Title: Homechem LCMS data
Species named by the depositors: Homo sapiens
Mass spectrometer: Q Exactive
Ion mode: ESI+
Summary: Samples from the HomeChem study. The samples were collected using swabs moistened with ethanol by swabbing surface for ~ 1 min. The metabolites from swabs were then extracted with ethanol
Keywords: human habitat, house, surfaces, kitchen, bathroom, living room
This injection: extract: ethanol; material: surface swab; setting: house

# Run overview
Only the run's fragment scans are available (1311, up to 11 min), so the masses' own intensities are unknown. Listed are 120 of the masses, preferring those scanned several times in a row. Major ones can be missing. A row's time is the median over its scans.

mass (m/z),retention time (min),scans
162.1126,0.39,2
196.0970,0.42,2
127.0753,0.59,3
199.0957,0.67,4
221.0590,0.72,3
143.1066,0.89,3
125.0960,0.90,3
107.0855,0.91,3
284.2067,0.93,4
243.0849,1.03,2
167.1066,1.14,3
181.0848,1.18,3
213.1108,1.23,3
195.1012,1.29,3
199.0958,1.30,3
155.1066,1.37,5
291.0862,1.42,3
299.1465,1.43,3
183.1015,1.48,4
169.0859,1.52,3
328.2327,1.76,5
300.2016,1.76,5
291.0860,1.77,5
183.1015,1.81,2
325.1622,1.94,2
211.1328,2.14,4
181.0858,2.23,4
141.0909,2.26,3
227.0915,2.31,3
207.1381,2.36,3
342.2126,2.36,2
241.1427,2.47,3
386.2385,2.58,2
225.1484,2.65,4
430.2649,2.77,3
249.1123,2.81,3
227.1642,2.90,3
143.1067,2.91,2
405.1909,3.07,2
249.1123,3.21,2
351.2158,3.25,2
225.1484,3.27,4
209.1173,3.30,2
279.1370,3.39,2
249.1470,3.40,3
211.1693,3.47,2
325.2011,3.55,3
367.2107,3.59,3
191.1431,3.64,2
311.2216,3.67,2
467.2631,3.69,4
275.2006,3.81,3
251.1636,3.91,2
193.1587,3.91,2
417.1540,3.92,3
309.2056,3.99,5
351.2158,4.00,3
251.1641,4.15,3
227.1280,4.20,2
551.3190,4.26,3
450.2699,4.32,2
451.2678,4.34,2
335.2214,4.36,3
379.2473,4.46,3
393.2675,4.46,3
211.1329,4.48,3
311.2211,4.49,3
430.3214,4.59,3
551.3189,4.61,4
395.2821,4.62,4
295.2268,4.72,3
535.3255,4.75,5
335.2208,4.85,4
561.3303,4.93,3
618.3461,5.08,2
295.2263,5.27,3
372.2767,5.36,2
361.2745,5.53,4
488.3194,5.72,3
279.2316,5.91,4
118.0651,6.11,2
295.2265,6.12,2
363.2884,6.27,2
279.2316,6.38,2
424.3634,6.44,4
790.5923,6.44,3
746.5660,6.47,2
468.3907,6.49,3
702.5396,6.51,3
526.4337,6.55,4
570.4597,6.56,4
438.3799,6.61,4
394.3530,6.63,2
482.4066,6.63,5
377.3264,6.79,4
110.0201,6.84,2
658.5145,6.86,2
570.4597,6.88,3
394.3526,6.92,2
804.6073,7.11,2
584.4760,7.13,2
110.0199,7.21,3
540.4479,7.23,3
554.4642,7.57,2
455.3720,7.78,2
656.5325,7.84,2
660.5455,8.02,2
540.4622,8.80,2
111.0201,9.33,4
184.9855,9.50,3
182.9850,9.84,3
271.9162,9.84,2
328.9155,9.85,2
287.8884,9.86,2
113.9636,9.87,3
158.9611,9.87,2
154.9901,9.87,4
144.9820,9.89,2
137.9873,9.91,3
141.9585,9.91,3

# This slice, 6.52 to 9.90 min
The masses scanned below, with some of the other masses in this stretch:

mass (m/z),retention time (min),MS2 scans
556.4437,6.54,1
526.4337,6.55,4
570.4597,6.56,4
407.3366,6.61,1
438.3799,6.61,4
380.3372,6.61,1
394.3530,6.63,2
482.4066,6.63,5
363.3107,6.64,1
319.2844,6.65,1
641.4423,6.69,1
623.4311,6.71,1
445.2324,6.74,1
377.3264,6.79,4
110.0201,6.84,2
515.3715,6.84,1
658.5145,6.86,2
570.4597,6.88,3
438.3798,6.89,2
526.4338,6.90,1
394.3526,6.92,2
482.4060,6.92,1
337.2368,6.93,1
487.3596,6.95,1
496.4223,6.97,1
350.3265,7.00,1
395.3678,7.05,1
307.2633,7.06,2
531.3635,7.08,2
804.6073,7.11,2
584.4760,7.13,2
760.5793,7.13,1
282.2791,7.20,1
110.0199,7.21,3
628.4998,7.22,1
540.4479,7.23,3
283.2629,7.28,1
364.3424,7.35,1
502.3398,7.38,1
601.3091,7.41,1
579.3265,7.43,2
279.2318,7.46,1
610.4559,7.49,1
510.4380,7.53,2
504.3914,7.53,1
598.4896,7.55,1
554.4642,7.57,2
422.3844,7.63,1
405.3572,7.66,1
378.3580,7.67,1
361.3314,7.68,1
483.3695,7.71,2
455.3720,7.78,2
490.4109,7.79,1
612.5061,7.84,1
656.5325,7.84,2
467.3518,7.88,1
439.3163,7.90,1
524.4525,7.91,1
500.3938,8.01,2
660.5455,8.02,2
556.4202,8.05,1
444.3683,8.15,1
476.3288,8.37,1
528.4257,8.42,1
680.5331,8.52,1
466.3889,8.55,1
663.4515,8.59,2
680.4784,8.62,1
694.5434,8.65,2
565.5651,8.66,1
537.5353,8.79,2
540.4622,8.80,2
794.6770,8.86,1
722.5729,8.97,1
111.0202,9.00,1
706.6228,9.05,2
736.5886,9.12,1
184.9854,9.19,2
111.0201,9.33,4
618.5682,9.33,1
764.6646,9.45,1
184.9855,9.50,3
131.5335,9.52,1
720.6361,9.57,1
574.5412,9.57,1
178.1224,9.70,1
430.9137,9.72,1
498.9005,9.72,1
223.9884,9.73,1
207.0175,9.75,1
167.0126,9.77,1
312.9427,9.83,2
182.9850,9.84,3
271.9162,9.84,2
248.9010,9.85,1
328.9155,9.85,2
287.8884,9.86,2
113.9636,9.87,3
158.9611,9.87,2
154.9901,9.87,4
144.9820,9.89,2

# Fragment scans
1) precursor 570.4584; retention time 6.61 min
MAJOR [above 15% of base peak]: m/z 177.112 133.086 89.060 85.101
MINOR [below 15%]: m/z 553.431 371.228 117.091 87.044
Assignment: Peaks explained: 133.086 C6H13O3+, 89.060 C4H9O2+. Level 3: related to the [M+NH4]+ ion of Polidocanol, CCCCCCCCCCCCOCCOCCOCCOCCOCCOCCOCCOCCOCCO, with -CH2O (-30.0106 Da). That gives C29H60O9 ([M+NH4]+). Treat the relationship as a lead only.

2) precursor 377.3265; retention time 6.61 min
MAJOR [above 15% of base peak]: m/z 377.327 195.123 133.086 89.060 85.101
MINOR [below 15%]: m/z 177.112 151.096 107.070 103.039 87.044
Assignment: Fragment formulas: 195.123 C8H19O5+, 87.044 C4H7O2+, 85.101 C6H13+. Ion C21H45O5+, likely [M+H]+ of C21H44O5; structure open.
Possible structures for C21H44O5 [M+H]+ (probability): 0.43 2-[2-[2-(2-tridecoxyethoxy)ethoxy]ethoxy]ethanol, CCCCCCCCCCCCCOCCOCCOCCOCCO | 0.05 2-[2-[2-[2-(11-methyldodecoxy)ethoxy]ethoxy]ethoxy]ethanol, CC(C)CCCCCCCCCCOCCOCCOCCOCCO | 0.52 not listed

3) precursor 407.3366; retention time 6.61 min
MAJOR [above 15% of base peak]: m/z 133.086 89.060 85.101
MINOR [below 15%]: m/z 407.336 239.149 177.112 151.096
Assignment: Fragment formulas: 239.149 C10H23O6+, 151.096 C6H15O4+, 85.101 C6H13+. Level 3: C22H46O6 | [M+H]+ | Laureth-5 or isomer | CCCCCCCCCCCCOCCOCCOCCOCCOCCO Chain isomers are possible.

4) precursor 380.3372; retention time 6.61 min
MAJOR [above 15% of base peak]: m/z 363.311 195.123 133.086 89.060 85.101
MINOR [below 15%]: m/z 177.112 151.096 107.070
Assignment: Losses from the precursor: NH3 to 363.311. Fragments: 363.311 C20H43O5+, 195.123 C8H19O5+, 151.096 C6H15O4+, 85.101 C6H13+. [M+NH4]+ of C20H42O5; probably 3,6,9,12-Tetraoxatetracosan-1-ol, CCCCCCCCCCCCOCCOCCOCCOCCO or a near isomer.

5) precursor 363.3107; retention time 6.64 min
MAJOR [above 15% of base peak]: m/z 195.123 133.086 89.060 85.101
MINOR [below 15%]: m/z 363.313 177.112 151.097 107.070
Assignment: Elutes with scan 4, and the two masses fit one molecule, C20H42O5, as [M+NH4]+ there and [M+H]+ here. So this ion is probably C20H43O5+.

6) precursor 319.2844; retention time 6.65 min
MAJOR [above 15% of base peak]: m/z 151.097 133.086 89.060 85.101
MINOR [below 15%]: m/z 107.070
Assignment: Fragment formulas: 151.097 C6H15O4+, 107.070 C4H11O3+, 85.101 C6H13+. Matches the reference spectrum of Triethylene Glycol Monododecyl Ether. Formula C18H38O4, ion [M+H]+, structure CCCCCCCCCCCCOCCOCCOCCO. Branching and double-bond position are not determined by this spectrum.

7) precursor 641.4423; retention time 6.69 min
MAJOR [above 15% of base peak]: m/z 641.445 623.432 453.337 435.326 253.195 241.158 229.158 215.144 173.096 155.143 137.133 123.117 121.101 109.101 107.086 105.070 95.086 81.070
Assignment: Assigned product ions: 107.086 C8H11+, 95.086 C7H11+. Composition C39H61O7+; not identified further.

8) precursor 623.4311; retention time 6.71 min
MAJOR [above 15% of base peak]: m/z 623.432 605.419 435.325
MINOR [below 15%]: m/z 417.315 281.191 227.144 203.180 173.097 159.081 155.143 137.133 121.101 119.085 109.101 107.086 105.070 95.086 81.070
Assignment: Peaks explained: 605.419 C39H57O5+, 435.325 C30H43O2+, 155.143 C10H19O+, 109.101 C8H13+, 107.086 C8H11+, 95.086 C7H11+. Composition C39H59O6+; not identified further.

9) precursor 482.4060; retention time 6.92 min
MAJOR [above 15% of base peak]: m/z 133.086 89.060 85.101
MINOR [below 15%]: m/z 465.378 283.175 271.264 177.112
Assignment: Fragments: 465.378 C25H53O7+, 283.175 C12H27O7+, 85.101 C6H13+. Ion C25H56NO7+, likely [M+NH4]+ of C25H52O7; structure open.

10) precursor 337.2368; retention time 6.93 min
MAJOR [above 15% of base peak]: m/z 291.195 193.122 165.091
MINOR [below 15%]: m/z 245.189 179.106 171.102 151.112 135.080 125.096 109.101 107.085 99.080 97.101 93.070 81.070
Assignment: Fragments: 291.195 C18H27O3+, 245.189 C17H25O+, 193.122 C12H17O2+, 165.091 C10H13O2+, 125.096 C8H13O+, 107.085 C8H11+. Composition C20H33O4+; not identified further. Class: Fatty Acyls.

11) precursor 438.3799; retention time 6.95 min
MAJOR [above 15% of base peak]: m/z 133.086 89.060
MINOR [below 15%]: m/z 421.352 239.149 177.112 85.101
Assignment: Fragment formulas: 421.352 C23H49O6+, 239.149 C10H23O6+, 85.101 C6H13+. Ion C23H52NO6+, likely [M+NH4]+ of C23H48O6; structure open.

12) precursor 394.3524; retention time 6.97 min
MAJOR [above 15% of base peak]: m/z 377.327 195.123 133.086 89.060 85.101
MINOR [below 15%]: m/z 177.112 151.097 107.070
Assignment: Assigned product ions: 377.327 C21H45O5+, 195.123 C8H19O5+, 85.101 C6H13+. Ion C21H48NO5+, likely [M+NH4]+ of C21H44O5; structure open. Class: Organooxygen compounds.
Possible structures for C21H44O5 [M+NH4]+ (probability): 0.13 2-[2-[2-(2-tridecoxyethoxy)ethoxy]ethoxy]ethanol, CCCCCCCCCCCCCOCCOCCOCCOCCO | 0.06 2-[2-[2-(2-tridecan-7-yloxyethoxy)ethoxy]ethoxy]ethanol, CCCCCCC(CCCCCC)OCCOCCOCCOCCO | 0.04 CCCCCCCCCCCC(C)OCCOCCOCCOCCO (in silico) | 0.77 not listed

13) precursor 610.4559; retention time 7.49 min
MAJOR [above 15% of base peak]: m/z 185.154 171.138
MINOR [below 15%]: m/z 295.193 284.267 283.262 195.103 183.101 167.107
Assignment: Assigned ions: 283.262 C18H35O2+, 185.154 C11H21O2+, 183.101 C10H15O3+, 171.138 C10H19O2+, 167.107 C10H15O2+. [M+NH4]+ of C31H60O10; best candidate, uncertain: CCCCCCCCC(=O)OCCOCCOCCOCCOCCOCCOCCOC(=O)CCCCCCC.
Possible structures for C31H60O10 [M+NH4]+ (probability): 0.69 CCCCCCCCC(=O)OCCOCCOCCOCCOCCOCCOCCOC(=O)CCCCCCC | 0.04 CCCCCCCCC(=O)OCCOCCOCCOCCOCCOCCOCCOC(=O)C(CC)CCCC | 0.27 not listed

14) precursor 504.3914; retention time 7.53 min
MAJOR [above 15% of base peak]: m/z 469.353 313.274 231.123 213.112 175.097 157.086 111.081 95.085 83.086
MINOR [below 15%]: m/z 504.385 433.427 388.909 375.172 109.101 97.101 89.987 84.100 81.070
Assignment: Assigned ions: 469.353 C27H49O6+, 313.274 C19H37O3+, 213.112 C11H17O4+. Ion C27H54NO7+, likely [M+NH4]+ of C27H50O7; structure open. Class: Glycerolipids.

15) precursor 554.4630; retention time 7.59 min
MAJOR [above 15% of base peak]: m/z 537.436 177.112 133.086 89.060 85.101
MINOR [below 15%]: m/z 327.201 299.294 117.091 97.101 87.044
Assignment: Assigned product ions: 537.436 C29H61O8+, 85.101 C6H13+. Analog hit: Polidocanol | CCCCCCCCCCCCOCCOCCOCCOCCOCCOCCOCCOCCOCCO | [M+NH4]+ | delta -46.0055 | -CH2O2. So [M+NH4]+ of C29H60O8. The link is tentative.

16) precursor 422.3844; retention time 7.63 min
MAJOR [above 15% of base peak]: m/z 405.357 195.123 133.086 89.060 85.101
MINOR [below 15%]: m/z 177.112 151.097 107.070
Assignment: Losses from the precursor: NH3 to 405.357. Peaks explained: 405.357 C23H49O5+, 195.123 C8H19O5+, 151.097 C6H15O4+, 107.070 C4H11O3+, 85.101 C6H13+. Tentatively 2-[2-[2-(2-pentadecoxyethoxy)ethoxy]ethoxy]ethanol, CCCCCCCCCCCCCCCOCCOCCOCCOCCO or a related isomer (C23H48O5, [M+NH4]+).

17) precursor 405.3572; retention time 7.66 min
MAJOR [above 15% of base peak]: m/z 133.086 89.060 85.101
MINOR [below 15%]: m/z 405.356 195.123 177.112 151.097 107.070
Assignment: Elutes with scan 16, and the two masses fit one molecule, C23H48O5, as [M+NH4]+ there and [M+H]+ here. That would make the ion C23H49O5+.

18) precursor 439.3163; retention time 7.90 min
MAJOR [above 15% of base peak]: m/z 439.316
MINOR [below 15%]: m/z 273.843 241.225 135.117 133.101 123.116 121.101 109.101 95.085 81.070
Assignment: Peaks explained: 135.117 C10H15+, 123.116 C9H15+, 121.101 C9H13+, 109.101 C8H13+, 95.085 C7H11+, 81.070 C6H9+. Ion formula probably C27H44NaO3+.
Possible structures for C27H44O3 [M+Na]+ (probability): 0.25 Calcitriol, C=C1C(=CC=C2CCCC3(C)C2CCC3C(C)CCCC(C)(C)O)CC(O)CC1O | 0.10 Secalciferol, C=C1CCC(O)CC1=CC=C1CCCC2(C)C1CCC2C(C)CCC(O)C(C)(C)O | 0.65 not listed

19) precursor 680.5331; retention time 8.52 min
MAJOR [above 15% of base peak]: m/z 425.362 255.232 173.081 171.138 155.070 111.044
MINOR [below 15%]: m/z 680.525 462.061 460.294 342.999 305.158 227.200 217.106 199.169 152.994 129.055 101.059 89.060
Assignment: Ion C36H74NO10+, likely [M+NH4]+ of C36H70O10; structure open. A better scan would help confirm this.
Possible structures for C36H70O10 [M+NH4]+ (probability): 0.16 CCCCCCCCCCCCCC(=O)OCCOCCOCCOCCOCCOCCOCCOC(=O)CCCCCCC (in silico) | 0.84 not listed

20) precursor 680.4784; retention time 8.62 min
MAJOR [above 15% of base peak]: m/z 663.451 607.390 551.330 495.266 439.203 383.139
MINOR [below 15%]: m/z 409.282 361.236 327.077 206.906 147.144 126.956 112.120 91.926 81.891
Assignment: Losses from the precursor: NH3 to 663.451. Peaks explained: 663.451 C42H64O4P+, 607.390 C38H56O4P+, 551.330 C34H48O4P+, 495.266 C30H40O4P+, 439.203 C26H32O4P+, 327.077 C18H16O4P+. [M+NH4]+ of C42H63O4P, probably Tris(2,4-di-tert-butylphenyl)phosphate, CC(C)(C)c1ccc(OP(=O)(Oc2ccc(C(C)(C)C)cc2C(C)(C)C)Oc2ccc(C(C)(C)C)cc2C(C)(C)C)c(C(C)(C)C)c1. Class: Organic phosphoric acids and derivatives.
Possible structures for C42H63O4P [M+NH4]+ (probability): 0.83 Tris(2,4-di-tert-butylphenyl)phosphate, CC(C)(C)c1ccc(OP(=O)(Oc2ccc(C(C)(C)C)cc2C(C)(C)C)Oc2ccc(C(C)(C)C)cc2C(C)(C)C)c(C(C)(C)C)c1 | 0.17 not listed

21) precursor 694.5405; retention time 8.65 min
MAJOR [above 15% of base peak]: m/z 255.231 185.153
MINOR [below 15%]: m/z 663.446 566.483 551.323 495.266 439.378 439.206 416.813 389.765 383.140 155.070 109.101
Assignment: Candidate ion formulas, none certain: C44H72NO5+, score 0.57; C37H77NO8P+, score 0.13. Assuming C44H72NO5+: assigned ions: 439.378 C27H51O4+, 255.231 C16H31O2+, 185.153 C11H21O2+. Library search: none.

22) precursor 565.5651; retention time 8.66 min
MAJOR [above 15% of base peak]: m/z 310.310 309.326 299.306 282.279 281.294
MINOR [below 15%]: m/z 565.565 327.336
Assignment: Assigned ions: 310.310 C20H40NO+, 282.279 C18H36NO+, 281.294 C18H37N2+. [M+H]+ of C36H72N2O2; probably N-[2-(hexadecanoylamino)ethyl]octadecanamide, CCCCCCCCCCCCCCCCCC(=O)NCCNC(=O)CCCCCCCCCCCCCCC or a near isomer.

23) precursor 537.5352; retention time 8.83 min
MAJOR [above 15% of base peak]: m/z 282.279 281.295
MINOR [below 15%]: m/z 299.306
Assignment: Assigned product ions: 299.306 C18H39N2O+, 282.279 C18H36NO+, 281.295 C18H37N2+. [M+H]+ of C34H68N2O2; probably N-[2-(hexadecanoylamino)ethyl]hexadecanamide, CCCCCCCCCCCCCCCC(=O)NCCNC(=O)CCCCCCCCCCCCCCC or a near isomer.

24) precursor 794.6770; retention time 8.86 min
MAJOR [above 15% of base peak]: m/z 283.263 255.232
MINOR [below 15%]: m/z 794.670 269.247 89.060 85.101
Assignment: Small ions: 89.060 C4H9O2+, 85.101 C6H13+. Formula: undetermined. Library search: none.

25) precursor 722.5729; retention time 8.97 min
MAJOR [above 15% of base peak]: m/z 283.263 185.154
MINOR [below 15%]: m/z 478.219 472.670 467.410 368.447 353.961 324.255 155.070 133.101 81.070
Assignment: Candidate ion formulas, none certain: C46H76NO5+, score 0.71. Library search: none.

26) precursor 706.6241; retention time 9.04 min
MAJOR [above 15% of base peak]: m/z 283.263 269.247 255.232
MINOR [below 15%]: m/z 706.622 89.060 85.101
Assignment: Small ions: 89.060 C4H9O2+, 85.101 C6H13+. Candidate ion formulas, none certain: C46H80N3O2+, score 0.24. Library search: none.

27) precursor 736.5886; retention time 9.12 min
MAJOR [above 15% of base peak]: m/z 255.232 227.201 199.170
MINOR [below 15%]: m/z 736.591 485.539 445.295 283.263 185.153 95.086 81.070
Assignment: Candidate ion formulas, none certain: C47H78NO5+, score 0.71. Assuming C47H78NO5+: fragments: 445.295 C27H41O5+, 283.263 C18H35O2+, 255.232 C16H31O2+, 227.201 C14H27O2+, 199.170 C12H23O2+, 81.070 C6H9+. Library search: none.

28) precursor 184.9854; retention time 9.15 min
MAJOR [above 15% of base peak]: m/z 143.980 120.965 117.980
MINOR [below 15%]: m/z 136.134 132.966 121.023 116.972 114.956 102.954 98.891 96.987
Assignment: Reads as inorganic or metal-containing ion.

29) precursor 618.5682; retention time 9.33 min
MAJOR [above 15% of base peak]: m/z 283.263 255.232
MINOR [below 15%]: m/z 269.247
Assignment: Fragment formulas: 283.263 C18H35O2+, 255.232 C16H31O2+. Ion C36H76NO6+, likely [M+NH4]+ of C36H72O6; structure open.
Possible structures for C36H72O6 [M+NH4]+ (probability): 0.26 2-[2-[2-(2-dodecoxyethoxy)ethoxy]ethoxy]ethyl hexadecanoate, CCCCCCCCCCCCCCCC(=O)OCCOCCOCCOCCOCCCCCCCCCCCC | 0.09 CCCCCCCCCCCCCCCCCCCCCCCCCCCC(=O)OCCOCCOCCOCCO (in silico) | 0.65 not listed

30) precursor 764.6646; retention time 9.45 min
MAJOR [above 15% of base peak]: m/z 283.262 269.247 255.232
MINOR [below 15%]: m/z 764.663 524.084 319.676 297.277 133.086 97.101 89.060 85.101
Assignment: Small ions: 133.086 C6H13O3+, 89.060 C4H9O2+, 85.101 C6H13+. Formula: undetermined. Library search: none.

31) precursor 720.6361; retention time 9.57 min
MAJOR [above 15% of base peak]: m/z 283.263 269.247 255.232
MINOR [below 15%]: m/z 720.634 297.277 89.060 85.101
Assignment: Fragment formulas: 283.263 C18H35O2+, 255.232 C16H31O2+. Tentatively CCCCCCCCCCCCCCCC(=O)OCCOCCOCCOCCOCCOCCOCCCCCCCCCCCCC or a related isomer (C41H82O8, [M+NH4]+).

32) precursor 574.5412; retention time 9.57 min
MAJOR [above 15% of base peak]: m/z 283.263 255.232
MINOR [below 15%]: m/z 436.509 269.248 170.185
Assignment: Fragment formulas: 283.263 C18H35O2+, 269.248 C17H33O2+, 255.232 C16H31O2+. Ion C34H72NO5+, likely [M+NH4]+ of C34H68O5; structure open. Class: Fatty Acyls.
Possible structures for C34H68O5 [M+NH4]+ (probability): 0.22 2-[2-(2-tetradecoxyethoxy)ethoxy]ethyl tetradecanoate, CCCCCCCCCCCCCCOCCOCCOCCOC(=O)CCCCCCCCCCCCC | 0.13 2-[2-(2-dodecoxyethoxy)ethoxy]ethyl hexadecanoate, CCCCCCCCCCCCCCCC(=O)OCCOCCOCCOCCCCCCCCCCCC | 0.09 CCCCCCCCCCCCCCCCCCCCCCCCCCCC(=O)OCCOCCOCCO (in silico) | 0.56 not listed

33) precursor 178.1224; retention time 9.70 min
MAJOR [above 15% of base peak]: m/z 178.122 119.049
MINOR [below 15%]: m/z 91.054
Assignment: Losses from the precursor: C3H9N to 119.049. Assigned product ions: 119.049 C8H7O+, 91.054 C7H7+. Composition C11H16NO+; not identified further.

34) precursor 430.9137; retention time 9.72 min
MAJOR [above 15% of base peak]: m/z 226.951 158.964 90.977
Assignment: Reads as salt cluster ion.

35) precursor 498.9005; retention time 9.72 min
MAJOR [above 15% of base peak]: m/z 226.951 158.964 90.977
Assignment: Reads as salt cluster ion.

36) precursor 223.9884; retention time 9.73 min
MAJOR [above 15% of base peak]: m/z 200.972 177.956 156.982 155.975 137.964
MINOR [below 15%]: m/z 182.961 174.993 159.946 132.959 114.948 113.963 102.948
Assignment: Reads as inorganic or metal-containing ion.

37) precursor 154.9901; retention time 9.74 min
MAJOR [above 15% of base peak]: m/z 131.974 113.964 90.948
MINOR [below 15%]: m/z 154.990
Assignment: Reads as inorganic or metal-containing ion.

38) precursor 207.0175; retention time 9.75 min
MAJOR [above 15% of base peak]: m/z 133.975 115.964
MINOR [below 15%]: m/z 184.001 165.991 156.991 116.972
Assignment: Reads as inorganic or metal-containing ion. A better scan would help confirm this.

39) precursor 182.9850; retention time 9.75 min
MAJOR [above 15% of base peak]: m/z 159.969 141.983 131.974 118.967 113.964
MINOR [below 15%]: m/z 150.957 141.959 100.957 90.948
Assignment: Reads as inorganic or metal-containing ion.

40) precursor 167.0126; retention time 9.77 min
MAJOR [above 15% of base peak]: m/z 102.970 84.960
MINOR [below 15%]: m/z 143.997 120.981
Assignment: Reads as inorganic or metal-containing ion.

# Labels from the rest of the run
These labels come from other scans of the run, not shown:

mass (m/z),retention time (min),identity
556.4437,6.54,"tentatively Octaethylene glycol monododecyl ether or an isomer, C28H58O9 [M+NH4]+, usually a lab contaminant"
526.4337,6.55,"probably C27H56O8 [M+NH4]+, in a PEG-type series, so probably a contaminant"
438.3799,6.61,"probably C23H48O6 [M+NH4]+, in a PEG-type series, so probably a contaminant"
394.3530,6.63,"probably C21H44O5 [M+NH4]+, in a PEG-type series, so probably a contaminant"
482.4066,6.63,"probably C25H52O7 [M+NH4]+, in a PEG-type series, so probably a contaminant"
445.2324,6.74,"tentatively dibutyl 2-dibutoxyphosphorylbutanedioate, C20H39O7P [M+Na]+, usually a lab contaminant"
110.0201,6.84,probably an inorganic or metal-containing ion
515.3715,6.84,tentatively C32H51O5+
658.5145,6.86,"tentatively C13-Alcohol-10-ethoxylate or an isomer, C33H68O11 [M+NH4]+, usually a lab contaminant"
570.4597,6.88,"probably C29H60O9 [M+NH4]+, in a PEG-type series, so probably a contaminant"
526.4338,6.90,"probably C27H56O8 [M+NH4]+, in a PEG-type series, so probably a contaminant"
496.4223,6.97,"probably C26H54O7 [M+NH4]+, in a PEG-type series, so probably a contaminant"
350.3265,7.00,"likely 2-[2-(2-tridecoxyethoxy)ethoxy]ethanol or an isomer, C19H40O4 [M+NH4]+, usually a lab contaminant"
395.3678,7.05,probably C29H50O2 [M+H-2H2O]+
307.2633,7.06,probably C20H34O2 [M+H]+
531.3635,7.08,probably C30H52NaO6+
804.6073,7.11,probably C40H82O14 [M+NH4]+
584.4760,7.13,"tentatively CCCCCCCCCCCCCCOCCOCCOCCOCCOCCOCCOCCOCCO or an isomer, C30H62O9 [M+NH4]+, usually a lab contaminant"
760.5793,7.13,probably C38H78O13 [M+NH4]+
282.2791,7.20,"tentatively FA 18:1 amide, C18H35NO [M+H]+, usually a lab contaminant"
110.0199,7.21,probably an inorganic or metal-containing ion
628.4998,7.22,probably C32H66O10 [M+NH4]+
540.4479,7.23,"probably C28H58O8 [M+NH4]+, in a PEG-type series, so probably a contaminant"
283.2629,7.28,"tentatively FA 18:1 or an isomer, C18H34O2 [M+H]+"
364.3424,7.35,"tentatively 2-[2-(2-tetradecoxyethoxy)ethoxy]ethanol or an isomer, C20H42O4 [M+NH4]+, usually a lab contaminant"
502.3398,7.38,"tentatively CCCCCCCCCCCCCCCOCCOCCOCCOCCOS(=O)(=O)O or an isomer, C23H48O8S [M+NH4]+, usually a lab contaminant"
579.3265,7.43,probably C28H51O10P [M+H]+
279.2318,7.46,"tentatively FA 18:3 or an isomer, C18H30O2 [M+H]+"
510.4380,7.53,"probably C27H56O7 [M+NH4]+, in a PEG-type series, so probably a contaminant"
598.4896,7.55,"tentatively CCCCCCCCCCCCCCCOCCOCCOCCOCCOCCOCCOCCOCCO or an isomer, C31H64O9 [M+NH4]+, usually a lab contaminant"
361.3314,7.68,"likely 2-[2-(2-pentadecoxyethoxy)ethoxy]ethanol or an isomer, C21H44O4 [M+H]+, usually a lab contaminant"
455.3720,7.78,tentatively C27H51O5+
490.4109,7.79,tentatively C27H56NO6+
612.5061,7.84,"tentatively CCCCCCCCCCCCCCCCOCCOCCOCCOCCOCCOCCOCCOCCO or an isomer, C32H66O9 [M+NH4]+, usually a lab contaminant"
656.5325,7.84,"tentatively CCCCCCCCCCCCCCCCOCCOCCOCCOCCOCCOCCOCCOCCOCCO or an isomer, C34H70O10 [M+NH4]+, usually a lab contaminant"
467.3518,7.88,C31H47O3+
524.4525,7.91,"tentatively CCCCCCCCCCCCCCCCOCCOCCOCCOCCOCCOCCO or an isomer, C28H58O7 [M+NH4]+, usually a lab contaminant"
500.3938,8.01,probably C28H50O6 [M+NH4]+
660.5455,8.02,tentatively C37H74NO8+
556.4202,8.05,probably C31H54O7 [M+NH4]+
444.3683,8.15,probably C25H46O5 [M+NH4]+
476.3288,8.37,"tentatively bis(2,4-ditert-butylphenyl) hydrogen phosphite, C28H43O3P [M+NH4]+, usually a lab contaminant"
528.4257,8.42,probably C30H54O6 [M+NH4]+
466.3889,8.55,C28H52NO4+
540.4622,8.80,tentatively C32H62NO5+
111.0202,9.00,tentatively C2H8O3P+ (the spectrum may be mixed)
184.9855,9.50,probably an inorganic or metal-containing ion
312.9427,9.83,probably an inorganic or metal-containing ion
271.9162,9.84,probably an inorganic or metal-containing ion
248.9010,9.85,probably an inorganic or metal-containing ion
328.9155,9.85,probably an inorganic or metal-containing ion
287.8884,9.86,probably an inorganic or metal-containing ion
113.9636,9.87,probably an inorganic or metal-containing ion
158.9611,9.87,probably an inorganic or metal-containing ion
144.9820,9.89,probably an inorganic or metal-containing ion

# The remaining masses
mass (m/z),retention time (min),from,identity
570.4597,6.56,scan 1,"probably C29H60O9 [M+NH4]+, in a PEG-type series, so probably a contaminant"
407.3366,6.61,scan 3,"tentatively Laureth-5 or an isomer, C22H46O6 [M+H]+, usually a lab contaminant"
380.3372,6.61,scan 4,"likely 3,6,9,12-Tetraoxatetracosan-1-ol or an isomer, C20H42O5 [M+NH4]+, usually a lab contaminant"
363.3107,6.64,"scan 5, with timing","probably [M+H]+ of the molecule that gives 380.3372 (likely 3,6,9,12-Tetraoxatetracosan-1-ol or an isomer), usually a lab contaminant"
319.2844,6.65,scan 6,"putatively Triethylene Glycol Monododecyl Ether or an isomer, C18H38O4 [M+H]+, usually a lab contaminant"
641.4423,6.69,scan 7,C39H61O7+
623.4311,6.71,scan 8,C39H59O6+
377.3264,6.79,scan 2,probably C21H44O5 [M+H]+
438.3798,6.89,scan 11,"probably C23H48O6 [M+NH4]+, in a PEG-type series, so probably a contaminant"
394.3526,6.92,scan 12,"probably C21H44O5 [M+NH4]+, in a PEG-type series, so probably a contaminant"
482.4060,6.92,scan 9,"probably C25H52O7 [M+NH4]+, in a PEG-type series, so probably a contaminant"
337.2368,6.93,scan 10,C20H33O4+
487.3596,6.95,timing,"probably [M+Na]+ of the molecule that gives 482.4060 (C25H52O7), in a PEG-type series, so probably a contaminant"
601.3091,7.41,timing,probably [M+Na]+ of the molecule that gives 579.3265 (C28H51O10P)
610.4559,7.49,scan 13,"tentatively CCCCCCCCC(=O)OCCOCCOCCOCCOCCOCCOCCOC(=O)CCCCCCC, C31H60O10 [M+NH4]+, usually a lab contaminant"
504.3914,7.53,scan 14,probably C27H50O7 [M+NH4]+
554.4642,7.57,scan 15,"probably C29H60O8 [M+NH4]+, in a PEG-type series, so probably a contaminant"
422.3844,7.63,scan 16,"tentatively 2-[2-[2-(2-pentadecoxyethoxy)ethoxy]ethoxy]ethanol or an isomer, C23H48O5 [M+NH4]+, usually a lab contaminant"
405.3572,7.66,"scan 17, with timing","probably [M+H]+ of the molecule that gives 422.3844 (C23H48O5), usually a lab contaminant"
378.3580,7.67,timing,"probably [M+NH4]+ of the molecule that gives 361.3314 (likely 2-[2-(2-pentadecoxyethoxy)ethoxy]ethanol or an isomer), usually a lab contaminant"
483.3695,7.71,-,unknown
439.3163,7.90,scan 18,tentatively C27H44NaO3+
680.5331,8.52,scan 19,probably C36H70O10 [M+NH4]+
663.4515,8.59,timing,"probably [M+H]+ of the molecule that gives 680.4784 (likely Tris(2,4-di-tert-butylphenyl)phosphate), usually a lab contaminant"
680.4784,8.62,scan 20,"likely Tris(2,4-di-tert-butylphenyl)phosphate, C42H63O4P [M+NH4]+, usually a lab contaminant"
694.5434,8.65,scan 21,unknown
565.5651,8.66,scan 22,"likely N-[2-(hexadecanoylamino)ethyl]octadecanamide or an isomer, C36H72N2O2 [M+H]+, usually a lab contaminant"
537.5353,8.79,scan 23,"likely N-[2-(hexadecanoylamino)ethyl]hexadecanamide or an isomer, C34H68N2O2 [M+H]+, usually a lab contaminant"
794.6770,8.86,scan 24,unknown
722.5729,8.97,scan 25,unknown
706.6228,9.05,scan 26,unknown
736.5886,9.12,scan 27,unknown
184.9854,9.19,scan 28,probably an inorganic or metal-containing ion
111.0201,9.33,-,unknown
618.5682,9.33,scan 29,probably C36H72O6 [M+NH4]+
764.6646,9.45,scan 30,unknown
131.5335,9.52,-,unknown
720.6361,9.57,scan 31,"tentatively CCCCCCCCCCCCCCCC(=O)OCCOCCOCCOCCOCCOCCOCCCCCCCCCCCCC or an isomer, C41H82O8 [M+NH4]+, usually a lab contaminant"
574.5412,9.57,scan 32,probably C34H68O5 [M+NH4]+
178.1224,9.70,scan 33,C11H16NO+
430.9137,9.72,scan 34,probably a salt cluster ion
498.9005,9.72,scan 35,probably a salt cluster ion
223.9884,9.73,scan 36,probably an inorganic or metal-containing ion
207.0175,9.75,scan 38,probably an inorganic or metal-containing ion
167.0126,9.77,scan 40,probably an inorganic or metal-containing ion
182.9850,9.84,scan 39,probably an inorganic or metal-containing ion
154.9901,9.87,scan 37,probably an inorganic or metal-containing ion

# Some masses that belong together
- At 6.61 min, 2 masses probably come from one molecule, likely 3,6,9,12-Tetraoxatetracosan-1-ol or an isomer (C20H42O5), usually a lab contaminant: 380.3372 [M+NH4]+ and 363.3107 [M+H]+.
- At 6.92 min, 2 masses probably come from one molecule, C25H52O7, in a PEG-type series, so probably a contaminant: 482.4060 [M+NH4]+ and 487.3596 [M+Na]+.
- At 7.43 min, 2 masses probably come from one molecule, C28H51O10P: 579.3265 [M+H]+ and 601.3091 [M+Na]+.
- At 7.63 min, 2 masses probably come from one molecule, tentatively 2-[2-[2-(2-pentadecoxyethoxy)ethoxy]ethoxy]ethanol or an isomer (C23H48O5), usually a lab contaminant: 422.3844 [M+NH4]+ and 405.3572 [M+H]+.
- At 7.68 min, 2 masses probably come from one molecule, likely 2-[2-(2-pentadecoxyethoxy)ethoxy]ethanol or an isomer (C21H44O4), usually a lab contaminant: 361.3314 [M+H]+ and 378.3580 [M+NH4]+.
- At 8.62 min, 2 masses probably come from one molecule, likely Tris(2,4-di-tert-butylphenyl)phosphate (C42H63O4P), usually a lab contaminant: 680.4784 [M+NH4]+ and 663.4515 [M+H]+.